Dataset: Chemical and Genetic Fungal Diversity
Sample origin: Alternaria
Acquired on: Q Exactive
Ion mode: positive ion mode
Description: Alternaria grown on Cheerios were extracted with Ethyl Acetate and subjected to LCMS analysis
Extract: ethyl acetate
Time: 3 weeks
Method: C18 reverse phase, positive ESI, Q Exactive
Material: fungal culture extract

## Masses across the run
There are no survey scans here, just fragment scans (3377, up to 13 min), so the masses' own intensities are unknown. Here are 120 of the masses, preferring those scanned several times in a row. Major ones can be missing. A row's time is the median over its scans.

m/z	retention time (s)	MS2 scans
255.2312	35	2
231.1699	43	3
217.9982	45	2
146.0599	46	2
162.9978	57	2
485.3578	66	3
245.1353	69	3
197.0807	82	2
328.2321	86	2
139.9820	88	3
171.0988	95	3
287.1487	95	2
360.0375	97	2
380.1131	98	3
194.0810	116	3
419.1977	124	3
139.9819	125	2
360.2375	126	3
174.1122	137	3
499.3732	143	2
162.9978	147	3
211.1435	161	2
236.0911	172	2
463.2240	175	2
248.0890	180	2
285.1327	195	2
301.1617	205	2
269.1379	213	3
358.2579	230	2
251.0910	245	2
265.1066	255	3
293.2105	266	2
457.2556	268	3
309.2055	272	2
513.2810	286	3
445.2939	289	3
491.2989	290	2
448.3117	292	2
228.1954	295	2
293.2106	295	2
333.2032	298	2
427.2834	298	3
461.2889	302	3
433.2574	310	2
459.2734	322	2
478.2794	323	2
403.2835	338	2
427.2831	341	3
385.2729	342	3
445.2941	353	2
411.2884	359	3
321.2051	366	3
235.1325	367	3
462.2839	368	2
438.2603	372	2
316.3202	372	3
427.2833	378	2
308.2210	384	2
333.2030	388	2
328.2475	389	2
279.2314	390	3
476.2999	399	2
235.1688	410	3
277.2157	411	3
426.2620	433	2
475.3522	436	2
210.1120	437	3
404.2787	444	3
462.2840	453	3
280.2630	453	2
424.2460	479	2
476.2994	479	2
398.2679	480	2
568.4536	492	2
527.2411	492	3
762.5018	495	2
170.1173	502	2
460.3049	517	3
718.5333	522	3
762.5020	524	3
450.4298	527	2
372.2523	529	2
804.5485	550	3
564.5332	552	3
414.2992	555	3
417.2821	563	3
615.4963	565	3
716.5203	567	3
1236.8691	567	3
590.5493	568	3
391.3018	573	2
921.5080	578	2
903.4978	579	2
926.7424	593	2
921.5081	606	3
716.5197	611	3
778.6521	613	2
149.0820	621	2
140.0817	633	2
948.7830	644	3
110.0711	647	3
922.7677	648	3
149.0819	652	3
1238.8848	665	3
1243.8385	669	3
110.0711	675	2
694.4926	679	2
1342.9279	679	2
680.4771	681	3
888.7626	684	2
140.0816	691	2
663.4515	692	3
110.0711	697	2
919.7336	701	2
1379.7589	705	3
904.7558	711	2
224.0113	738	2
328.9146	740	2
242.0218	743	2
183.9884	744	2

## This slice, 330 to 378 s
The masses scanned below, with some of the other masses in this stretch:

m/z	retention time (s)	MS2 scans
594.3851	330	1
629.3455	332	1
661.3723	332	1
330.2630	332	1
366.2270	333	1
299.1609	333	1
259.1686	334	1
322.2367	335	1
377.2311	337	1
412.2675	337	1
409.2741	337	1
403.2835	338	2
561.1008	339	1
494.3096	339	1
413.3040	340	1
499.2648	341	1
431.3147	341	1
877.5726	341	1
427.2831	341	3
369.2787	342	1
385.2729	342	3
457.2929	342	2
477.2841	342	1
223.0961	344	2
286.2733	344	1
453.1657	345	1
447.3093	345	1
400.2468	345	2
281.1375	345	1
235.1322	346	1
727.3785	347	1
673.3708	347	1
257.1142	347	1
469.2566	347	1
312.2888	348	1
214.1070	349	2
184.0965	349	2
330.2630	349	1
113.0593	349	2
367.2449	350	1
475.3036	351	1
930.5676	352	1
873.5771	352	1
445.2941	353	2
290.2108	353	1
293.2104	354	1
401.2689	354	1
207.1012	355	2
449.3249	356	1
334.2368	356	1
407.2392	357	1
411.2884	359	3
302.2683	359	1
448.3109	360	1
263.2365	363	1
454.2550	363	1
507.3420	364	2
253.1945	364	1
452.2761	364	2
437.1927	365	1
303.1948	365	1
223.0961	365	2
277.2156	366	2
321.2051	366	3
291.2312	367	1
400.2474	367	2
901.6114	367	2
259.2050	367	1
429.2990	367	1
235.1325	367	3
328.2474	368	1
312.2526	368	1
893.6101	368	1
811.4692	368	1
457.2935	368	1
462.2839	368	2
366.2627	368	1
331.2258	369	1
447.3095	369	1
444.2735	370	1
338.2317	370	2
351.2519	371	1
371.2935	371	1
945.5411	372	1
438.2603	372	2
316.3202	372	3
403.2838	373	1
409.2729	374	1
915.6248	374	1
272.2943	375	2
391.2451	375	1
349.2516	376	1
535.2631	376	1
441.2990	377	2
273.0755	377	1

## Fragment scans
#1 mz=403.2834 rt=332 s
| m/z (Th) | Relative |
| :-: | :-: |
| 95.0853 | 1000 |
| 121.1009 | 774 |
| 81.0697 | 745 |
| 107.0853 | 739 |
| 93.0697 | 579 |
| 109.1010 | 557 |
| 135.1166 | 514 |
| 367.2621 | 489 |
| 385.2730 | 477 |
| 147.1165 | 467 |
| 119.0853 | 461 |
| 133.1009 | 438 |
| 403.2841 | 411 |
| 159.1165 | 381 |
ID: [M+H]+ of C25H38O4; best candidate, uncertain: terpestacin, CC1=CCC2(C)C(=O)C(O)=C(C(C)CO)C2CC=C(C)C(O)CCC(C)=CCC1.
Fragment ions:
  81.0697 = C6H9+
  93.0697 = C7H9+
  95.0853 = C7H11+
  107.0853 = C8H11+
  109.1010 = C8H13+
  119.0853 = C9H11+
  133.1009 = C10H13+
  135.1166 = C10H15+
  147.1165 = C11H15+
  159.1165 = C12H15+
  367.2621 = C25H35O2+ loss of 2 H2O
  385.2730 = C25H37O3+ loss of H2O
  403.2841 = C25H39O4+ (precursor)
Possible structures for C25H38O4 [M+H]+ (probability):
  terpestacin, CC1=CCC2(C)C(=O)C(O)=C(C(C)CO)C2CC=C(C)C(O)CCC(C)=CCC1 0.51
  something else 0.49

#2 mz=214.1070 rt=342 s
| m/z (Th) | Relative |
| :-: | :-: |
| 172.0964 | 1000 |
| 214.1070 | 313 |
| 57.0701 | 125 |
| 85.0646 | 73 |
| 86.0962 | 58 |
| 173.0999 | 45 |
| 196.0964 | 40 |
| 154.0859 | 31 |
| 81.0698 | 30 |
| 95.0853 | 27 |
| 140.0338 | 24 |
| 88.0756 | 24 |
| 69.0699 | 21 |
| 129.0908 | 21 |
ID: Ion formula C10H16NO4+; adduct and structure open.
Fragment ions:
  57.0701 = C4H9+
  85.0646 = C5H9O+
  86.0962 = C5H12N+
  172.0964 = C8H14NO3+ loss of C2H2O
  214.1070 = C10H16NO4+ (precursor)

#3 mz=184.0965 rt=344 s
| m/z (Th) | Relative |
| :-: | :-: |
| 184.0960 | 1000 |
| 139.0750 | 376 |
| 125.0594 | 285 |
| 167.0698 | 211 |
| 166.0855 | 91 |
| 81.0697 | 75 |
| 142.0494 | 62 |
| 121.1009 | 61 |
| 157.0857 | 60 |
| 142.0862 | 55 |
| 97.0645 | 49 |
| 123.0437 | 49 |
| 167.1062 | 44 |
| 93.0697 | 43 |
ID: C9H14NO3+; most likely C9H13NO3 as [M+H]+. No structure assigned.
Fragment ions:
  81.0697 = C6H9+
  93.0697 = C7H9+ loss of C2H5NO3
  97.0645 = C6H9O+ loss of C3H5NO2
  123.0437 = C7H7O2+ loss of C2H7NO
  125.0594 = C7H9O2+ loss of C2H5NO
  139.0750 = C8H11O2+ loss of CH3NO
  142.0494 = C6H8NO3+ loss of C3H6
  142.0862 = C7H12NO2+ loss of C2H2O
  157.0857 = C8H13O3+ loss of HCN
  166.0855 = C9H12NO2+ loss of H2O
  167.0698 = C9H11O3+ loss of NH3
  184.0960 = C9H14NO3+ (precursor)
Possible structures for C9H13NO3 [M+H]+ (probability):
  3-Aipta, CC(=O)C1=C(O)C(C(C)C)NC1=O 0.20
  something else 0.80

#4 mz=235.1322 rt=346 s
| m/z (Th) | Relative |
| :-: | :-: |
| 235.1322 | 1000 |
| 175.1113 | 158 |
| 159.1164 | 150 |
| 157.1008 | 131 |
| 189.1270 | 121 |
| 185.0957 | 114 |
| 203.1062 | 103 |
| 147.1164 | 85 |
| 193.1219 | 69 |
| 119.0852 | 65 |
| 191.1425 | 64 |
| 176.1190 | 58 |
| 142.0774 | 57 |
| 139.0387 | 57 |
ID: Ion formula C14H19O3+; adduct and structure open.
Fragment ions:
  119.0852 = C9H11+
  139.0387 = C7H7O3+ loss of C7H12
  142.0774 = C11H10+•
  147.1164 = C11H15+ loss of C3H4O3
  157.1008 = C12H13+ loss of C2H6O3
  159.1164 = C12H15+ loss of C2H4O3
  175.1113 = C12H15O+ loss of C2H4O2
  176.1190 = C12H16O+•
  185.0957 = C13H13O+
  189.1270 = C13H17O+ loss of CH2O2
  191.1425 = C13H19O+ loss of CO2
  193.1219 = C12H17O2+ loss of C2H2O
  203.1062 = C13H15O2+ loss of CH4O
  235.1322 = C14H19O3+ (precursor)

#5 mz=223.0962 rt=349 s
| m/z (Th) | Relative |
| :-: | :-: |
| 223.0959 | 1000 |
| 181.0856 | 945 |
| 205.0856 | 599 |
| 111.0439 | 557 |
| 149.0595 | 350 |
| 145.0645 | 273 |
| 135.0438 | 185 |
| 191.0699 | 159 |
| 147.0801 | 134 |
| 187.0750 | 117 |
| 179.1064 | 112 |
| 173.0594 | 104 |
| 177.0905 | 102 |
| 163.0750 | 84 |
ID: Ion formula C12H15O4+; adduct and structure open.
Fragment ions:
  111.0439 = C6H7O2+
  135.0438 = C8H7O2+ loss of C4H8O2
  145.0645 = C10H9O+ loss of C2H6O3
  147.0801 = C10H11O+ loss of C2H4O3
  149.0595 = C9H9O2+ loss of C3H6O2
  163.0750 = C10H11O2+ loss of C2H4O2
  173.0594 = C11H9O2+
  177.0905 = C11H13O2+ loss of CH2O2
  179.1064 = C11H15O2+ loss of CO2
  181.0856 = C10H13O3+ loss of C2H2O
  187.0750 = C12H11O2+ loss of 2 H2O
  191.0699 = C11H11O3+ loss of CH4O
  205.0856 = C12H13O3+ loss of H2O
  223.0959 = C12H15O4+ (precursor)

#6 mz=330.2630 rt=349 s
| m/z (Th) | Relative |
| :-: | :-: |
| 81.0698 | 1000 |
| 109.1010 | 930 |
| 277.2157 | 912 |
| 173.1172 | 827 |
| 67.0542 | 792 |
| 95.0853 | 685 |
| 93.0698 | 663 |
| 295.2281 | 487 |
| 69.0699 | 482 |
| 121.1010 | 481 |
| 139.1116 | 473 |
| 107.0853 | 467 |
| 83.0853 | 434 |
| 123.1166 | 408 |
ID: C18H36NO4+; most likely C18H32O4 as [M+NH4]+. No structure assigned.
Fragment ions:
  67.0542 = C5H7+
  69.0699 = C5H9+
  81.0698 = C6H9+
  83.0853 = C6H11+
  93.0698 = C7H9+
  95.0853 = C7H11+
  107.0853 = C8H11+
  109.1010 = C8H13+
  123.1166 = C9H15+
  139.1116 = C9H15O+
  173.1172 = C9H17O3+
  277.2157 = C18H29O2+ loss of 2 H2O + NH3

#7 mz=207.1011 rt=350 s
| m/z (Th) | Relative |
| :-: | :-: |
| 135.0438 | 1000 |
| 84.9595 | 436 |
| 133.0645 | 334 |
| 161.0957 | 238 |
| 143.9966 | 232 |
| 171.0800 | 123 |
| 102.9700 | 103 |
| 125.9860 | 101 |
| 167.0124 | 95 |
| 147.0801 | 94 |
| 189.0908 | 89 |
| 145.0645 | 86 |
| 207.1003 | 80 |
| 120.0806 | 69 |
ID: Ion formula C12H15O3+; adduct and structure open.
Fragment ions:
  133.0645 = C9H9O+ loss of C3H6O2
  135.0438 = C8H7O2+ loss of C4H8O
  145.0645 = C10H9O+ loss of C2H6O2
  147.0801 = C10H11O+ loss of C2H4O2
  161.0957 = C11H13O+ loss of CH2O2
  171.0800 = C12H11O+ loss of 2 H2O
  189.0908 = C12H13O2+ loss of H2O
  207.1003 = C12H15O3+ (precursor)

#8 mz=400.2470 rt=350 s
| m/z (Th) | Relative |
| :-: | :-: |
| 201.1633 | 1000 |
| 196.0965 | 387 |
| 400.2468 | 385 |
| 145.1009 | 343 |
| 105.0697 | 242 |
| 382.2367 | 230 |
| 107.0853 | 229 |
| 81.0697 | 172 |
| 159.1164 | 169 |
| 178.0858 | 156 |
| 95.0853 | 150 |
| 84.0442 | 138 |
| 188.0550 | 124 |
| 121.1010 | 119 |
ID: [M+H]+ of C24H33NO4. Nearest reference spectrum Altersetin, CC=CC=CC1C=CC2CC(C)CCC2C1(C)C(O)=C1C(=O)C(C(C)O)N=C1O; the fit is partial, so an isomer is as likely. Could also be CC=CC=CC1C=CC2CC(C)CCC2C1(C)C(=O)c1c(O)[nH]c(C(C)O)c1O.
Fragment ions:
  81.0697 = C6H9+
  84.0442 = C4H6NO+
  95.0853 = C7H11+
  105.0697 = C8H9+
  107.0853 = C8H11+
  145.1009 = C11H13+
  159.1164 = C12H15+
  178.0858 = C10H12NO2+
  196.0965 = C10H14NO3+
  201.1633 = C15H21+
  382.2367 = C24H32NO3+ loss of H2O
  400.2468 = C24H34NO4+ (precursor)

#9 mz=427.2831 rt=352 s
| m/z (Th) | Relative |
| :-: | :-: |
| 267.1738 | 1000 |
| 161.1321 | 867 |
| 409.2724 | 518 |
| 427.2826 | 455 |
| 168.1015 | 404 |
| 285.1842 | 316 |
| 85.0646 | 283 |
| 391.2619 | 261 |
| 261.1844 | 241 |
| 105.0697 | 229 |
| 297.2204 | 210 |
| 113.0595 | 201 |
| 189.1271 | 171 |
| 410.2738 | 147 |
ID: Ion formula C27H39O4+; adduct and structure open.
Fragment ions:
  85.0646 = C5H9O+
  105.0697 = C8H9+
  113.0595 = C6H9O2+
  161.1321 = C12H17+
  189.1271 = C13H17O+
  261.1844 = C17H25O2+
  267.1738 = C19H23O+
  285.1842 = C19H25O2+
  297.2204 = C21H29O+
  391.2619 = C27H35O2+ loss of 2 H2O
  409.2724 = C27H37O3+ loss of H2O
  427.2826 = C27H39O4+ (precursor)

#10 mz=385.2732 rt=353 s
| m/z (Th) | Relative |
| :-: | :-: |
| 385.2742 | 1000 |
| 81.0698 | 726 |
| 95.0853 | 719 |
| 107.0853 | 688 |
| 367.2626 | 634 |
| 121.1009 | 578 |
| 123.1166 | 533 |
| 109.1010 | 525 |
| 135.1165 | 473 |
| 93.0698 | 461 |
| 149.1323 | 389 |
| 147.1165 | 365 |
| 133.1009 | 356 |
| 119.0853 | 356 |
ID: This mass peaks at the same time as that of scan 1, and together they fit one molecule, C25H38O4, as [M+H]+ there and [M+H-H2O]+ here. That would make the ion C25H37O3+.
Fragment ions:
  81.0698 = C6H9+
  93.0698 = C7H9+
  95.0853 = C7H11+
  107.0853 = C8H11+
  109.1010 = C8H13+
  119.0853 = C9H11+
  123.1166 = C9H15+
  133.1009 = C10H13+
  135.1165 = C10H15+
  147.1165 = C11H15+
  149.1323 = C11H17+
  367.2626 = C25H35O2+ loss of H2O
  385.2742 = C25H37O3+ (precursor)

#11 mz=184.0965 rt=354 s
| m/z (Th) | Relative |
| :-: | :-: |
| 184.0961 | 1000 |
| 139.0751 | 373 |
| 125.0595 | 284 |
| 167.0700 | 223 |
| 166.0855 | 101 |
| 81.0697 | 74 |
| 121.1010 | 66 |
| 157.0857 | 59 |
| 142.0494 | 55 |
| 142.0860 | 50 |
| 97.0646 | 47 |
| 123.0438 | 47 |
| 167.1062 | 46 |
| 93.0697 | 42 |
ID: C9H14NO3+; most likely C9H13NO3 as [M+H]+. No structure assigned.
Fragment ions:
  81.0697 = C6H9+
  93.0697 = C7H9+ loss of C2H5NO3
  97.0646 = C6H9O+ loss of C3H5NO2
  123.0438 = C7H7O2+ loss of C2H7NO
  125.0595 = C7H9O2+ loss of C2H5NO
  139.0751 = C8H11O2+ loss of CH3NO
  142.0494 = C6H8NO3+ loss of C3H6
  142.0860 = C7H12NO2+ loss of C2H2O
  157.0857 = C8H13O3+ loss of HCN
  166.0855 = C9H12NO2+ loss of H2O
  167.0700 = C9H11O3+ loss of NH3
  184.0961 = C9H14NO3+ (precursor)
Possible structures for C9H13NO3 [M+H]+ (probability):
  3-Aipta, CC(=O)C1=C(O)C(C(C)C)NC1=O 0.20
  something else 0.80

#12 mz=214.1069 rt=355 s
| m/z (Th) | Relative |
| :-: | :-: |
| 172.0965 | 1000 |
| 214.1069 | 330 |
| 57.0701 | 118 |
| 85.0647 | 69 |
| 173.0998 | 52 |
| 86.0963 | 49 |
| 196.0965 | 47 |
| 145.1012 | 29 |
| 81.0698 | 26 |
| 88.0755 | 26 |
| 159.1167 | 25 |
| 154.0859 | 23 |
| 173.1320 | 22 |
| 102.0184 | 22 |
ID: Ion formula C10H16NO4+; adduct and structure open.
Fragment ions:
  57.0701 = C4H9+
  85.0647 = C5H9O+
  86.0963 = C5H12N+
  172.0965 = C8H14NO3+ loss of C2H2O
  196.0965 = C10H14NO3+ loss of H2O
  214.1069 = C10H16NO4+ (precursor)

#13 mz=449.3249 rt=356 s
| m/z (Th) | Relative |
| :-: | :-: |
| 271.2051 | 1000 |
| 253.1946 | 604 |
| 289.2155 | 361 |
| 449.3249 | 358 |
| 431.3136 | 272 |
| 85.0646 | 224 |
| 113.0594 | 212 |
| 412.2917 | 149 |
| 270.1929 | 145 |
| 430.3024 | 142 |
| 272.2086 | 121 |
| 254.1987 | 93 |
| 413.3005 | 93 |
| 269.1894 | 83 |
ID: C27H45O5+; most likely C27H44O5 as [M+H]+. No structure assigned.
Fragment ions:
  85.0646 = C5H9O+
  113.0594 = C6H9O2+
  271.2051 = C19H27O+
  289.2155 = C19H29O2+
  431.3136 = C27H43O4+ loss of H2O
  449.3249 = C27H45O5+ (precursor)

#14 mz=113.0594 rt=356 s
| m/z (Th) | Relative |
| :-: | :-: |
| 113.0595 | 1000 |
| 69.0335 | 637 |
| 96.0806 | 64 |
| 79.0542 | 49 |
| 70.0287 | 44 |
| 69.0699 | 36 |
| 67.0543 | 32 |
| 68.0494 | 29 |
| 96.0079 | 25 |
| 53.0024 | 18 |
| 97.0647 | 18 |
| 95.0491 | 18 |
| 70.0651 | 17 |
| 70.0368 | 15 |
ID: Ion formula C6H9O2+; adduct and structure open.
Fragment ions:
  67.0543 = C5H7+ loss of CH2O2
  69.0335 = C4H5O+ loss of C2H4O
  69.0699 = C5H9+ loss of CO2
  113.0595 = C6H9O2+ (precursor)

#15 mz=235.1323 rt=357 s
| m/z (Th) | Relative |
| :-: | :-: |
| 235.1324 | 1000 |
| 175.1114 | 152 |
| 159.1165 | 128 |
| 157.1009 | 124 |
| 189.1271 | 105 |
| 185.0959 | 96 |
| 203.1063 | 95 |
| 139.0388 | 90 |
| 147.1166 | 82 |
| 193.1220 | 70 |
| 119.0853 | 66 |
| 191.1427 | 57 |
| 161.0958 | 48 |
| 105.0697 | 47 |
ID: Ion formula C14H19O3+; adduct and structure open.
Fragment ions:
  105.0697 = C8H9+
  119.0853 = C9H11+
  139.0388 = C7H7O3+ loss of C7H12
  147.1166 = C11H15+ loss of C3H4O3
  157.1009 = C12H13+ loss of C2H6O3
  159.1165 = C12H15+ loss of C2H4O3
  161.0958 = C11H13O+ loss of C3H6O2
  175.1114 = C12H15O+ loss of C2H4O2
  185.0959 = C13H13O+
  189.1271 = C13H17O+ loss of CH2O2
  191.1427 = C13H19O+ loss of CO2
  193.1220 = C12H17O2+ loss of C2H2O
  203.1063 = C13H15O2+ loss of CH4O
  235.1324 = C14H19O3+ (precursor)

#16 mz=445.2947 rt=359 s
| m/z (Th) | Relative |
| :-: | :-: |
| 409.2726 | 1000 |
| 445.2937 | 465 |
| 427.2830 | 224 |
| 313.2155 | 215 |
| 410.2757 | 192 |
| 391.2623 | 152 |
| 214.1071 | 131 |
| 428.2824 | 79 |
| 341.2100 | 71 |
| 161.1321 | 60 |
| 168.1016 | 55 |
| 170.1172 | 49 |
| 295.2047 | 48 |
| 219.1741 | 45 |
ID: C27H41O5+; most likely C27H40O5 as [M+H]+. No structure assigned.
Fragment ions:
  161.1321 = C12H17+
  219.1741 = C15H23O+
  295.2047 = C21H27O+
  313.2155 = C21H29O2+
  341.2100 = C22H29O3+
  391.2623 = C27H35O2+ loss of 3 H2O
  409.2726 = C27H37O3+ loss of 2 H2O
  427.2830 = C27H39O4+ loss of H2O
  445.2937 = C27H41O5+ (precursor)

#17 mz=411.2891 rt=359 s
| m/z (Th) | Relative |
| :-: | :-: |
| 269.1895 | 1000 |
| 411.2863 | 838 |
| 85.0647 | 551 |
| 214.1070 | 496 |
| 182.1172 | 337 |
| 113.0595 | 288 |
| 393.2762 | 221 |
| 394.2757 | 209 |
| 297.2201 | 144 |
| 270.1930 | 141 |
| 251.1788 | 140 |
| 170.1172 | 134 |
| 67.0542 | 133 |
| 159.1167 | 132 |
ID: Ion formula C27H39O3+; adduct and structure open. Likely class: Steroids and steroid derivatives.
Fragment ions:
  67.0542 = C5H7+
  85.0647 = C5H9O+
  113.0595 = C6H9O2+
  159.1167 = C12H15+
  251.1788 = C19H23+
  269.1895 = C19H25O+
  297.2201 = C21H29O+
  411.2863 = C27H39O3+ (precursor)

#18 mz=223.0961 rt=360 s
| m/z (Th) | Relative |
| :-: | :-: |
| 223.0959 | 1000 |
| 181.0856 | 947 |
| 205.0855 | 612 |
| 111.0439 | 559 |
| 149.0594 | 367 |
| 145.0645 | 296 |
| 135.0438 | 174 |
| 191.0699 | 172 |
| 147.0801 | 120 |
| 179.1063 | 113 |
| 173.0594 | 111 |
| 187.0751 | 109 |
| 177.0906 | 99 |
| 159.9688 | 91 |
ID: Ion formula C12H15O4+; adduct and structure open.
Fragment ions:
  111.0439 = C6H7O2+
  135.0438 = C8H7O2+ loss of C4H8O2
  145.0645 = C10H9O+ loss of C2H6O3
  147.0801 = C10H11O+ loss of C2H4O3
  149.0594 = C9H9O2+ loss of C3H6O2
  173.0594 = C11H9O2+
  177.0906 = C11H13O2+ loss of CH2O2
  179.1063 = C11H15O2+ loss of CO2
  181.0856 = C10H13O3+ loss of C2H2O
  187.0751 = C12H11O2+ loss of 2 H2O
  191.0699 = C11H11O3+ loss of CH4O
  205.0855 = C12H13O3+ loss of H2O
  223.0959 = C12H15O4+ (precursor)

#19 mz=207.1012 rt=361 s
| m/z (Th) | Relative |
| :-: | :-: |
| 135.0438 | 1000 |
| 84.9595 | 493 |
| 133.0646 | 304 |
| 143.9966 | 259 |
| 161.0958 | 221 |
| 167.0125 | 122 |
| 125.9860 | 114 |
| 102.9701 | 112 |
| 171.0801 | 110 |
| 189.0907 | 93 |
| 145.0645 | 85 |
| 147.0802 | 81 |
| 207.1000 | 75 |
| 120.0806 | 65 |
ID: Ion formula C12H15O3+; adduct and structure open.
Fragment ions:
  133.0646 = C9H9O+ loss of C3H6O2
  135.0438 = C8H7O2+ loss of C4H8O
  145.0645 = C10H9O+ loss of C2H6O2
  147.0802 = C10H11O+ loss of C2H4O2
  161.0958 = C11H13O+ loss of CH2O2
  171.0801 = C12H11O+ loss of 2 H2O
  189.0907 = C12H13O2+ loss of H2O
  207.1000 = C12H15O3+ (precursor)

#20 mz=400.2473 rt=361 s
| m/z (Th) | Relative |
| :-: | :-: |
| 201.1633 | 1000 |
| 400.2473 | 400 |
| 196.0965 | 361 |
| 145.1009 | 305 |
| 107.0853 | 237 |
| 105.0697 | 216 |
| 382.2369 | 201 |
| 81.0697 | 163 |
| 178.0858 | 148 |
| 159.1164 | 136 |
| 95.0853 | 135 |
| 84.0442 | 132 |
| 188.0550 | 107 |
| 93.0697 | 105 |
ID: Level 3: C24H33NO4 | [M+H]+ | Altersetin or isomer | CC=CC=CC1C=CC2CC(C)CCC2C1(C)C(O)=C1C(=O)C(C(C)O)N=C1O Ambiguous: CC=CC=CC1C=CC2CC(C)CCC2C1(C)C(=O)c1c(O)[nH]c(C(C)O)c1O fits too.
Fragment ions:
  81.0697 = C6H9+
  84.0442 = C4H6NO+
  93.0697 = C7H9+
  95.0853 = C7H11+
  105.0697 = C8H9+
  107.0853 = C8H11+
  145.1009 = C11H13+
  159.1164 = C12H15+
  178.0858 = C10H12NO2+
  196.0965 = C10H14NO3+
  201.1633 = C15H21+
  382.2369 = C24H32NO3+ loss of H2O
  400.2473 = C24H34NO4+ (precursor)

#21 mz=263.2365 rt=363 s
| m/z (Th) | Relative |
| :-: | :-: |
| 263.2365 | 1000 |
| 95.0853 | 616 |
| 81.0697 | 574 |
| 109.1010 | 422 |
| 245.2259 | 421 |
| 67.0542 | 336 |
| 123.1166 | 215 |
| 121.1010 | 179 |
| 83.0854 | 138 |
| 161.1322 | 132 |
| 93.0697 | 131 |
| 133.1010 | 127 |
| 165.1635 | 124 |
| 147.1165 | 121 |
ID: Ion formula C18H31O+; adduct and structure open. Likely class: Fatty Acyls.
Fragment ions:
  67.0542 = C5H7+
  81.0697 = C6H9+
  83.0854 = C6H11+
  93.0697 = C7H9+
  95.0853 = C7H11+
  109.1010 = C8H13+
  123.1166 = C9H15+
  133.1010 = C10H13+
  147.1165 = C11H15+
  161.1322 = C12H17+
  165.1635 = C12H21+ loss of C6H10O
  245.2259 = C18H29+ loss of H2O
  263.2365 = C18H31O+ (precursor)

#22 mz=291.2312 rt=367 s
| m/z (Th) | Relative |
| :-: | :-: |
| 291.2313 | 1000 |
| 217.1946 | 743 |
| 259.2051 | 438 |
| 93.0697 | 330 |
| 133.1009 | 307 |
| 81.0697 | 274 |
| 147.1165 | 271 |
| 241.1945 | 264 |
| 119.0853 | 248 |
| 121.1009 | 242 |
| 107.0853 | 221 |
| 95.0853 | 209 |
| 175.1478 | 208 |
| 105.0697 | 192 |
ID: Ion formula C19H31O2+; adduct and structure open.
Fragment ions:
  81.0697 = C6H9+
  93.0697 = C7H9+
  95.0853 = C7H11+
  105.0697 = C8H9+
  107.0853 = C8H11+
  119.0853 = C9H11+
  133.1009 = C10H13+
  147.1165 = C11H15+
  175.1478 = C13H19+
  217.1946 = C16H25+ loss of C3H6O2
  241.1945 = C18H25+
  259.2051 = C18H27O+ loss of CH4O
  291.2313 = C19H31O2+ (precursor)

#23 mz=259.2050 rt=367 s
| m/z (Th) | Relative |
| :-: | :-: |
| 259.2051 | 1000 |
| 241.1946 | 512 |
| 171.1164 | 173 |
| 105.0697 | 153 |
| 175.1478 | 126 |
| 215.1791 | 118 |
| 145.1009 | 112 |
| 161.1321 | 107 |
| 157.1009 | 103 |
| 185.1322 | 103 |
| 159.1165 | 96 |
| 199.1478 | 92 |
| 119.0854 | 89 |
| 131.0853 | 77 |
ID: Ion formula C18H27O+; adduct and structure open.
Fragment ions:
  105.0697 = C8H9+
  119.0854 = C9H11+
  131.0853 = C10H11+
  145.1009 = C11H13+
  157.1009 = C12H13+
  159.1165 = C12H15+
  161.1321 = C12H17+ loss of C6H10O
  171.1164 = C13H15+ loss of C5H12O
  175.1478 = C13H19+ loss of C5H8O
  185.1322 = C14H17+ loss of C4H10O
  199.1478 = C15H19+ loss of C3H8O
  215.1791 = C16H23+ loss of C2H4O
  241.1946 = C18H25+ loss of H2O
  259.2051 = C18H27O+ (precursor)

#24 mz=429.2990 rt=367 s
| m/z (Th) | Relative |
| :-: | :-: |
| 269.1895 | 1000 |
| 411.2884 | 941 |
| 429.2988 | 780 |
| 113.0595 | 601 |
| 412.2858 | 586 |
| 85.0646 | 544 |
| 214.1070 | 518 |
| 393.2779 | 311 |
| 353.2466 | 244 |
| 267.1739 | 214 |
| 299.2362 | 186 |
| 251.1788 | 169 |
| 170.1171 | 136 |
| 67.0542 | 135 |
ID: Ion formula C27H41O4+; adduct and structure open.
Fragment ions:
  67.0542 = C5H7+
  85.0646 = C5H9O+
  113.0595 = C6H9O2+
  251.1788 = C19H23+
  267.1739 = C19H23O+
  269.1895 = C19H25O+
  299.2362 = C21H31O+
  353.2466 = C24H33O2+ loss of C3H8O2
  393.2779 = C27H37O2+ loss of 2 H2O
  411.2884 = C27H39O3+ loss of H2O
  429.2988 = C27H41O4+ (precursor)

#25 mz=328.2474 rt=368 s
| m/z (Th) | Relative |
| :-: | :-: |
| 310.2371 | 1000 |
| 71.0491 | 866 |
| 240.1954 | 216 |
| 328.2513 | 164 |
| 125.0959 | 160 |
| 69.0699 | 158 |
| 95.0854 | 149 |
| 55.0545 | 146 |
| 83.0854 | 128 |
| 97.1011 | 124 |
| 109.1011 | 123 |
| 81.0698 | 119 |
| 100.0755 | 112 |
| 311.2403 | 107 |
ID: Ion formula C18H34NO4+; adduct and structure open.
Fragment ions:
  55.0545 = C4H7+
  69.0699 = C5H9+
  71.0491 = C4H7O+
  81.0698 = C6H9+
  83.0854 = C6H11+
  95.0854 = C7H11+
  97.1011 = C7H13+
  100.0755 = C5H10NO+
  109.1011 = C8H13+
  125.0959 = C8H13O+
  240.1954 = C14H26NO2+ loss of C4H8O2
  310.2371 = C18H32NO3+ loss of H2O
  328.2513 = C18H34NO4+ (precursor)

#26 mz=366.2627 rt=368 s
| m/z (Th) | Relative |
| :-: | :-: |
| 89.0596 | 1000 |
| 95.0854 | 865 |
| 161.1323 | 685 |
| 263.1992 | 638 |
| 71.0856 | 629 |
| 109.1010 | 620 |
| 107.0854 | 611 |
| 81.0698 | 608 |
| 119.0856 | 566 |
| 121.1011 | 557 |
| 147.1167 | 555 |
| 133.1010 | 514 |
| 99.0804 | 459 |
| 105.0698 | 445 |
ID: C21H36NO4+; most likely C21H32O4 as [M+NH4]+. No structure assigned.
Fragment ions:
  71.0856 = C5H11+
  81.0698 = C6H9+
  95.0854 = C7H11+
  99.0804 = C6H11O+
  105.0698 = C8H9+
  107.0854 = C8H11+
  109.1010 = C8H13+
  119.0856 = C9H11+
  133.1010 = C10H13+
  147.1167 = C11H15+
  161.1323 = C12H17+
  263.1992 = C17H27O2+

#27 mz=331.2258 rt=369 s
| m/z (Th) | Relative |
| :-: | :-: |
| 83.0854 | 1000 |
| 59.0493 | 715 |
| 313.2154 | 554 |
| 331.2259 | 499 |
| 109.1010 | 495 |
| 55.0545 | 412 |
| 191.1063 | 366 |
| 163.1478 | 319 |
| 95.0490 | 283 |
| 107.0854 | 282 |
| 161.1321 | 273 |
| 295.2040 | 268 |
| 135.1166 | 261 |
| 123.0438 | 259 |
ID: Ion formula C21H31O3+; adduct and structure open.
Fragment ions:
  55.0545 = C4H7+
  59.0493 = C3H7O+
  83.0854 = C6H11+
  95.0490 = C6H7O+
  107.0854 = C8H11+
  109.1010 = C8H13+
  123.0438 = C7H7O2+
  135.1166 = C10H15+
  161.1321 = C12H17+
  163.1478 = C12H19+
  191.1063 = C12H15O2+
  313.2154 = C21H29O2+ loss of H2O
  331.2259 = C21H31O3+ (precursor)

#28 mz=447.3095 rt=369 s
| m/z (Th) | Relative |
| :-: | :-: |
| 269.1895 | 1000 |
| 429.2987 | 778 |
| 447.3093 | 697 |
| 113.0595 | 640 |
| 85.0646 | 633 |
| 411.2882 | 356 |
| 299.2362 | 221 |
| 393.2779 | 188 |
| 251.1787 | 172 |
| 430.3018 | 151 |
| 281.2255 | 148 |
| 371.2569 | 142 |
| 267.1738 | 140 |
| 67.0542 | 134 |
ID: Ion formula C27H43O5+; adduct and structure open.
Fragment ions:
  67.0542 = C5H7+
  85.0646 = C5H9O+
  113.0595 = C6H9O2+
  269.1895 = C19H25O+
  281.2255 = C21H29+
  299.2362 = C21H31O+
  371.2569 = C24H35O3+ loss of C3H8O2
  393.2779 = C27H37O2+ loss of 3 H2O
  411.2882 = C27H39O3+ loss of 2 H2O
  429.2987 = C27H41O4+ loss of H2O
  447.3093 = C27H43O5+ (precursor)

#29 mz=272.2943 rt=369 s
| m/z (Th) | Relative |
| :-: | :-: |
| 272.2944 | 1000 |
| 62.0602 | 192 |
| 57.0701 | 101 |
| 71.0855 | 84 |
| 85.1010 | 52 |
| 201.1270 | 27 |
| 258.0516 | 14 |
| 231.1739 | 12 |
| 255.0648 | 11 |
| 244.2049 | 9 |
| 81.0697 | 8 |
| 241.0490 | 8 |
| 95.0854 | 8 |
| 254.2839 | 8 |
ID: C17H38NO+; most likely C17H37NO as [M+H]+. No structure assigned.
Fragment ions:
  57.0701 = C4H9+
  62.0602 = C2H8NO+
  71.0855 = C5H11+
  81.0697 = C6H9+
  85.1010 = C6H13+
  95.0854 = C7H11+
  272.2944 = C17H38NO+ (precursor)
Possible structures for C17H37NO [M+H]+ (probability):
  CCCCCCCCCCCCCC(C)NCCO (in silico) 0.12
  2-pentadecoxyethanamine, CCCCCCCCCCCCCCCOCCN 0.10
  something else 0.78

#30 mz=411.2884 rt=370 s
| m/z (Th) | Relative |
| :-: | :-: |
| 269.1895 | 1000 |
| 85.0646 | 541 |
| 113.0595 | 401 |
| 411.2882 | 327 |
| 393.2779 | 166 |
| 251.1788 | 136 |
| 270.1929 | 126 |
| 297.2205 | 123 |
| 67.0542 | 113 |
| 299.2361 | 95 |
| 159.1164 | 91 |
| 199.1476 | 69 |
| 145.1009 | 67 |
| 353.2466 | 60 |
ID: Ion formula C27H39O3+; adduct and structure open.
Fragment ions:
  67.0542 = C5H7+
  85.0646 = C5H9O+
  113.0595 = C6H9O2+
  145.1009 = C11H13+
  159.1164 = C12H15+
  199.1476 = C15H19+
  251.1788 = C19H23+
  269.1895 = C19H25O+
  297.2205 = C21H29O+
  299.2361 = C21H31O+
  353.2466 = C24H33O2+ loss of C3H6O
  393.2779 = C27H37O2+ loss of H2O
  411.2882 = C27H39O3+ (precursor)

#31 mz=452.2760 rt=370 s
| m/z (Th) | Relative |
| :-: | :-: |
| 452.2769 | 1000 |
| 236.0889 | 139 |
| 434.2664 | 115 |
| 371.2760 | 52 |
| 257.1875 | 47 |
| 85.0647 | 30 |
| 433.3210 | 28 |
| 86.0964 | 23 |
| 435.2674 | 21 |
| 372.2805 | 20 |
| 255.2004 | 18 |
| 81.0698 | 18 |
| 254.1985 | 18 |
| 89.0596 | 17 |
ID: Likely Antibiotic PF 1052, CCC(C)C1C(=O)C(=C(O)C2C3C(C)CC(C)CC3C=CC2C2(C)OC2C)C(=O)N1C or a close isomer (C26H39NO4, [M+Na]+).
Fragment ions:
  81.0698 = C6H9+
  85.0647 = C5H9O+
  86.0964 = C5H12N+
  236.0889 = C10H15NNaO4+
  257.1875 = C16H26NaO+
  434.2664 = C26H37NNaO3+ loss of H2O
  452.2769 = C26H39NNaO4+ (precursor)
Possible structures for C26H39NO4 [M+Na]+ (probability):
  Antibiotic PF 1052, CCC(C)C1C(=O)C(=C(O)C2C3C(C)CC(C)CC3C=CC2C2(C)OC2C)C(=O)N1C 0.13
  Myceliothermophin F, CC=C(C)C1C(C)=CC2(C)CC(C)(O)CCC2C1C(=O)C1=CC(O)(CC(C)C)NC1=O 0.03
  something else 0.84

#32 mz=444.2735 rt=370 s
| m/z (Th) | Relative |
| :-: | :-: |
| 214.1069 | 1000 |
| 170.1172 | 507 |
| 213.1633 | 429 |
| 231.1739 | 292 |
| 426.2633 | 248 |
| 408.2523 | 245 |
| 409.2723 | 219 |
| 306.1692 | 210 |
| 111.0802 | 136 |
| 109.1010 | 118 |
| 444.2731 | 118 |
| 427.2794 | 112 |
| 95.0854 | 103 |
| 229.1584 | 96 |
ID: Ion formula C26H38NO5+; adduct and structure open.
Fragment ions:
  95.0854 = C7H11+
  109.1010 = C8H13+
  111.0802 = C7H11O+
  170.1172 = C9H16NO2+
  213.1633 = C16H21+
  214.1069 = C10H16NO4+
  229.1584 = C16H21O+
  231.1739 = C16H23O+
  306.1692 = C17H24NO4+
  408.2523 = C26H34NO3+ loss of 2 H2O
  426.2633 = C26H36NO4+ loss of H2O
  444.2731 = C26H38NO5+ (precursor)

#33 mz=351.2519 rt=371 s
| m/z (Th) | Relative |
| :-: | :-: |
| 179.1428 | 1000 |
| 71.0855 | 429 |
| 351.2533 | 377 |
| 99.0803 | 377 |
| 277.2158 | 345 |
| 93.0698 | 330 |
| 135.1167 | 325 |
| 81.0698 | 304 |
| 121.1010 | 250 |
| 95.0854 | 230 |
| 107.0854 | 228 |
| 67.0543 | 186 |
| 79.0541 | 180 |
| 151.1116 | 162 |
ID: Ion formula C21H35O4+; adduct and structure open.
Fragment ions:
  67.0543 = C5H7+
  71.0855 = C5H11+
  79.0541 = C6H7+
  81.0698 = C6H9+
  93.0698 = C7H9+
  95.0854 = C7H11+
  99.0803 = C6H11O+
  107.0854 = C8H11+
  135.1167 = C10H15+
  151.1116 = C10H15O+
  179.1428 = C12H19O+
  277.2158 = C18H29O2+ loss of C3H6O2
  351.2533 = C21H35O4+ (precursor)

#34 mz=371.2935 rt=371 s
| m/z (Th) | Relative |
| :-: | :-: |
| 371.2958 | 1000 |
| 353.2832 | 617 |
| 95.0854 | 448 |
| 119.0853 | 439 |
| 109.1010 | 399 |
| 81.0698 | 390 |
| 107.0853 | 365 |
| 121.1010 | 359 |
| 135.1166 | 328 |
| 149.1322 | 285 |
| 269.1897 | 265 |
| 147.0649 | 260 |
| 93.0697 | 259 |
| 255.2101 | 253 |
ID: Ion formula C25H39O2+; adduct and structure open.
Fragment ions:
  81.0698 = C6H9+
  93.0697 = C7H9+
  95.0854 = C7H11+
  107.0853 = C8H11+
  109.1010 = C8H13+
  119.0853 = C9H11+
  135.1166 = C10H15+
  149.1322 = C11H17+
  255.2101 = C19H27+
  269.1897 = C19H25O+
  353.2832 = C25H37O+ loss of H2O
  371.2958 = C25H39O2+ (precursor)

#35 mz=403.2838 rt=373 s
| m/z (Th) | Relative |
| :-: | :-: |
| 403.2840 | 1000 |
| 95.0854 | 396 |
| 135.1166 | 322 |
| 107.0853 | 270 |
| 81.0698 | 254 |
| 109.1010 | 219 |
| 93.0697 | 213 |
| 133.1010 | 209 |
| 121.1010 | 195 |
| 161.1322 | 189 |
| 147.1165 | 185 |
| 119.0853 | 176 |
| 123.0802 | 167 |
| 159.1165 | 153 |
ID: Ion formula C25H39O4+; adduct and structure open.
Fragment ions:
  81.0698 = C6H9+
  93.0697 = C7H9+
  95.0854 = C7H11+
  107.0853 = C8H11+
  109.1010 = C8H13+
  119.0853 = C9H11+
  123.0802 = C8H11O+
  133.1010 = C10H13+
  135.1166 = C10H15+
  147.1165 = C11H15+
  159.1165 = C12H15+
  161.1322 = C12H17+
  403.2840 = C25H39O4+ (precursor)

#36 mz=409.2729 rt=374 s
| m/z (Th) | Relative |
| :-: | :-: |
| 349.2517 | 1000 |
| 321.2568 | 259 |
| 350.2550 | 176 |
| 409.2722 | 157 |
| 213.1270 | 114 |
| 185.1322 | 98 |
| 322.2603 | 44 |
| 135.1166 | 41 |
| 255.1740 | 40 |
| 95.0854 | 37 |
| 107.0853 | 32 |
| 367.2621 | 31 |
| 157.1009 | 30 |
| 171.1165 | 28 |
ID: Ion formula C27H37O3+; adduct and structure open.
Fragment ions:
  135.1166 = C10H15+
  185.1322 = C14H17+
  213.1270 = C15H17O+
  255.1740 = C18H23O+
  321.2568 = C24H33+ loss of C3H4O3
  349.2517 = C25H33O+ loss of C2H4O2
  409.2722 = C27H37O3+ (precursor)

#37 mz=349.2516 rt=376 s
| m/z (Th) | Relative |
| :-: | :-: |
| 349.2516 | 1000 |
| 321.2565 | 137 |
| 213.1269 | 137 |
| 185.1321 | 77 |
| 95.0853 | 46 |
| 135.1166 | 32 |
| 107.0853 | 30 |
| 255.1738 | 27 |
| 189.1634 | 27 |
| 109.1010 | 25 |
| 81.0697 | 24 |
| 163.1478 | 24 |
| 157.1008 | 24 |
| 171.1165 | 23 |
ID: Ion formula C25H33O+; adduct and structure open.
Fragment ions:
  81.0697 = C6H9+
  95.0853 = C7H11+
  107.0853 = C8H11+
  109.1010 = C8H13+
  135.1166 = C10H15+
  157.1008 = C12H13+
  163.1478 = C12H19+
  171.1165 = C13H15+
  185.1321 = C14H17+
  189.1634 = C14H21+
  213.1269 = C15H17O+
  255.1738 = C18H23O+ loss of C7H10
  321.2565 = C24H33+ loss of CO
  349.2516 = C25H33O+ (precursor)

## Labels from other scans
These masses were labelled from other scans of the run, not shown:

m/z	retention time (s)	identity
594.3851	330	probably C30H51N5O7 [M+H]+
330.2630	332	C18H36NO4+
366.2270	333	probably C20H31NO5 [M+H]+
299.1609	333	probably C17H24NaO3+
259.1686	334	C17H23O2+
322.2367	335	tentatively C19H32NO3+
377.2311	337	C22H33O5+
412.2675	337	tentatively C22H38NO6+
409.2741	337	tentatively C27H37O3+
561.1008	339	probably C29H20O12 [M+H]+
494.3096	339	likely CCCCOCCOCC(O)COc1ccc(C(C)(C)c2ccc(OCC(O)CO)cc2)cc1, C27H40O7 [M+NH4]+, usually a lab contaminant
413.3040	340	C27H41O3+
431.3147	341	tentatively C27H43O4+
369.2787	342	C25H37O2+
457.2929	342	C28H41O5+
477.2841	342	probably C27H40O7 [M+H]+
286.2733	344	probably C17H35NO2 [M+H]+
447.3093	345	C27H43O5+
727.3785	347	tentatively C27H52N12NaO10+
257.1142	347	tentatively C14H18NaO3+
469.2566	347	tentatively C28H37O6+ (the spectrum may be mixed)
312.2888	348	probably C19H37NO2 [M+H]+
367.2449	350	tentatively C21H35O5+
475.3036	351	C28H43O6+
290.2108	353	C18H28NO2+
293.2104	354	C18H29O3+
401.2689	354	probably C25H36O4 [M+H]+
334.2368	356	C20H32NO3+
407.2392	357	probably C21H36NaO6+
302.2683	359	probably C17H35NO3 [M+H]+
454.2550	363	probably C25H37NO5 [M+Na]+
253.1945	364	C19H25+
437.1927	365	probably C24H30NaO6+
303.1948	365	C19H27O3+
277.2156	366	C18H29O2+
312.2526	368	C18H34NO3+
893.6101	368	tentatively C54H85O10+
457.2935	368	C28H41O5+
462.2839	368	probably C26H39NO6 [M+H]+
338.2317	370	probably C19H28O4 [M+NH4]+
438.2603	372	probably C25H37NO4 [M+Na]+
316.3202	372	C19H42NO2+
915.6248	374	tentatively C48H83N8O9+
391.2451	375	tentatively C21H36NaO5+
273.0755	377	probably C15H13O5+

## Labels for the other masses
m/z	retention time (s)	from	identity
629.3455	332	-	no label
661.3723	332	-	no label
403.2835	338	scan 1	tentatively terpestacin, C25H38O4 [M+H]+
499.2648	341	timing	probably [M+Na]+ of the molecule that gives 494.3096 (C27H40O7), usually a lab contaminant
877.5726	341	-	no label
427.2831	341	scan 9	C27H39O4+
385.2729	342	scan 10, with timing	probably [M+H-H2O]+ of the molecule that gives 403.2835 (tentatively terpestacin)
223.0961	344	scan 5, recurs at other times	C12H15O4+ (perhaps background, or a peak's tail)
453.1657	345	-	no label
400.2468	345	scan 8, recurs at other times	tentatively Altersetin or an isomer, C24H33NO4 [M+H]+ (perhaps background, or a peak's tail)
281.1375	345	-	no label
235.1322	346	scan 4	C14H19O3+
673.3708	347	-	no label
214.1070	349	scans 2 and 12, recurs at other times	C10H16NO4+ (perhaps background, or a peak's tail)
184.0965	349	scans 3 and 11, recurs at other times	probably C9H13NO3 [M+H]+ (perhaps background, or a peak's tail)
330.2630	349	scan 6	probably C18H32O4 [M+NH4]+
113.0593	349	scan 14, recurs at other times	C6H9O2+ (perhaps background, or a peak's tail)
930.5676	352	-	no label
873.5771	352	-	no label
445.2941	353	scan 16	probably C27H40O5 [M+H]+
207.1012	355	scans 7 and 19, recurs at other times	C12H15O3+ (perhaps background, or a peak's tail)
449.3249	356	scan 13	probably C27H44O5 [M+H]+
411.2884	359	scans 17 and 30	C27H39O3+
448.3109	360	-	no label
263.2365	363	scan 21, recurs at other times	C18H31O+ (perhaps background, or a peak's tail)
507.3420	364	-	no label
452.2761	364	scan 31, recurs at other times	likely Antibiotic PF 1052 or an isomer, C26H39NO4 [M+Na]+ (perhaps background, or a peak's tail)
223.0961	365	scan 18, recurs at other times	C12H15O4+ (perhaps background, or a peak's tail)
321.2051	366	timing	probably [M+H]+ of the molecule that gives 338.2317 (C19H28O4)
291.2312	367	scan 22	C19H31O2+
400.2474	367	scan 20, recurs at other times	tentatively Altersetin or an isomer, C24H33NO4 [M+H]+ (perhaps background, or a peak's tail)
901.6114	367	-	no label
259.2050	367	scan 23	C18H27O+
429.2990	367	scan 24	C27H41O4+
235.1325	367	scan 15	C14H19O3+
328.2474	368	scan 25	C18H34NO4+
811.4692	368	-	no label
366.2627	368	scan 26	probably C21H32O4 [M+NH4]+
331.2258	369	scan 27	C21H31O3+
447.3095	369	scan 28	C27H43O5+
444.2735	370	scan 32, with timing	probably [M+H-H2O]+ of the molecule that gives 462.2839 (C26H39NO6)
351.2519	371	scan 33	C21H35O4+
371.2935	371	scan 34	C25H39O2+
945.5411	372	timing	probably [2M+Na]+ of the molecule that gives 462.2839 (C26H39NO6)
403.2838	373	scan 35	C25H39O4+
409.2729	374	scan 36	C27H37O3+
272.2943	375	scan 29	probably C17H37NO [M+H]+
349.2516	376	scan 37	C25H33O+
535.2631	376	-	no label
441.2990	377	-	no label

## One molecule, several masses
- At 338 s, 2 masses probably come from one molecule, tentatively terpestacin (C25H38O4): 403.2835 [M+H]+ and 385.2729 [M+H-H2O]+.
- At 339 s, 2 masses probably come from one molecule, likely CCCCOCCOCC(O)COc1ccc(C(C)(C)c2ccc(OCC(O)CO)cc2)cc1 (C27H40O7), usually a lab contaminant: 494.3096 [M+NH4]+ and 499.2648 [M+Na]+.
- At 368 s, 3 masses probably come from one molecule, C26H39NO6: 462.2839 [M+H]+, 444.2735 [M+H-H2O]+ and 945.5411 [2M+Na]+.
- At 370 s, 2 masses probably come from one molecule, C19H28O4: 338.2317 [M+NH4]+ and 321.2051 [M+H]+.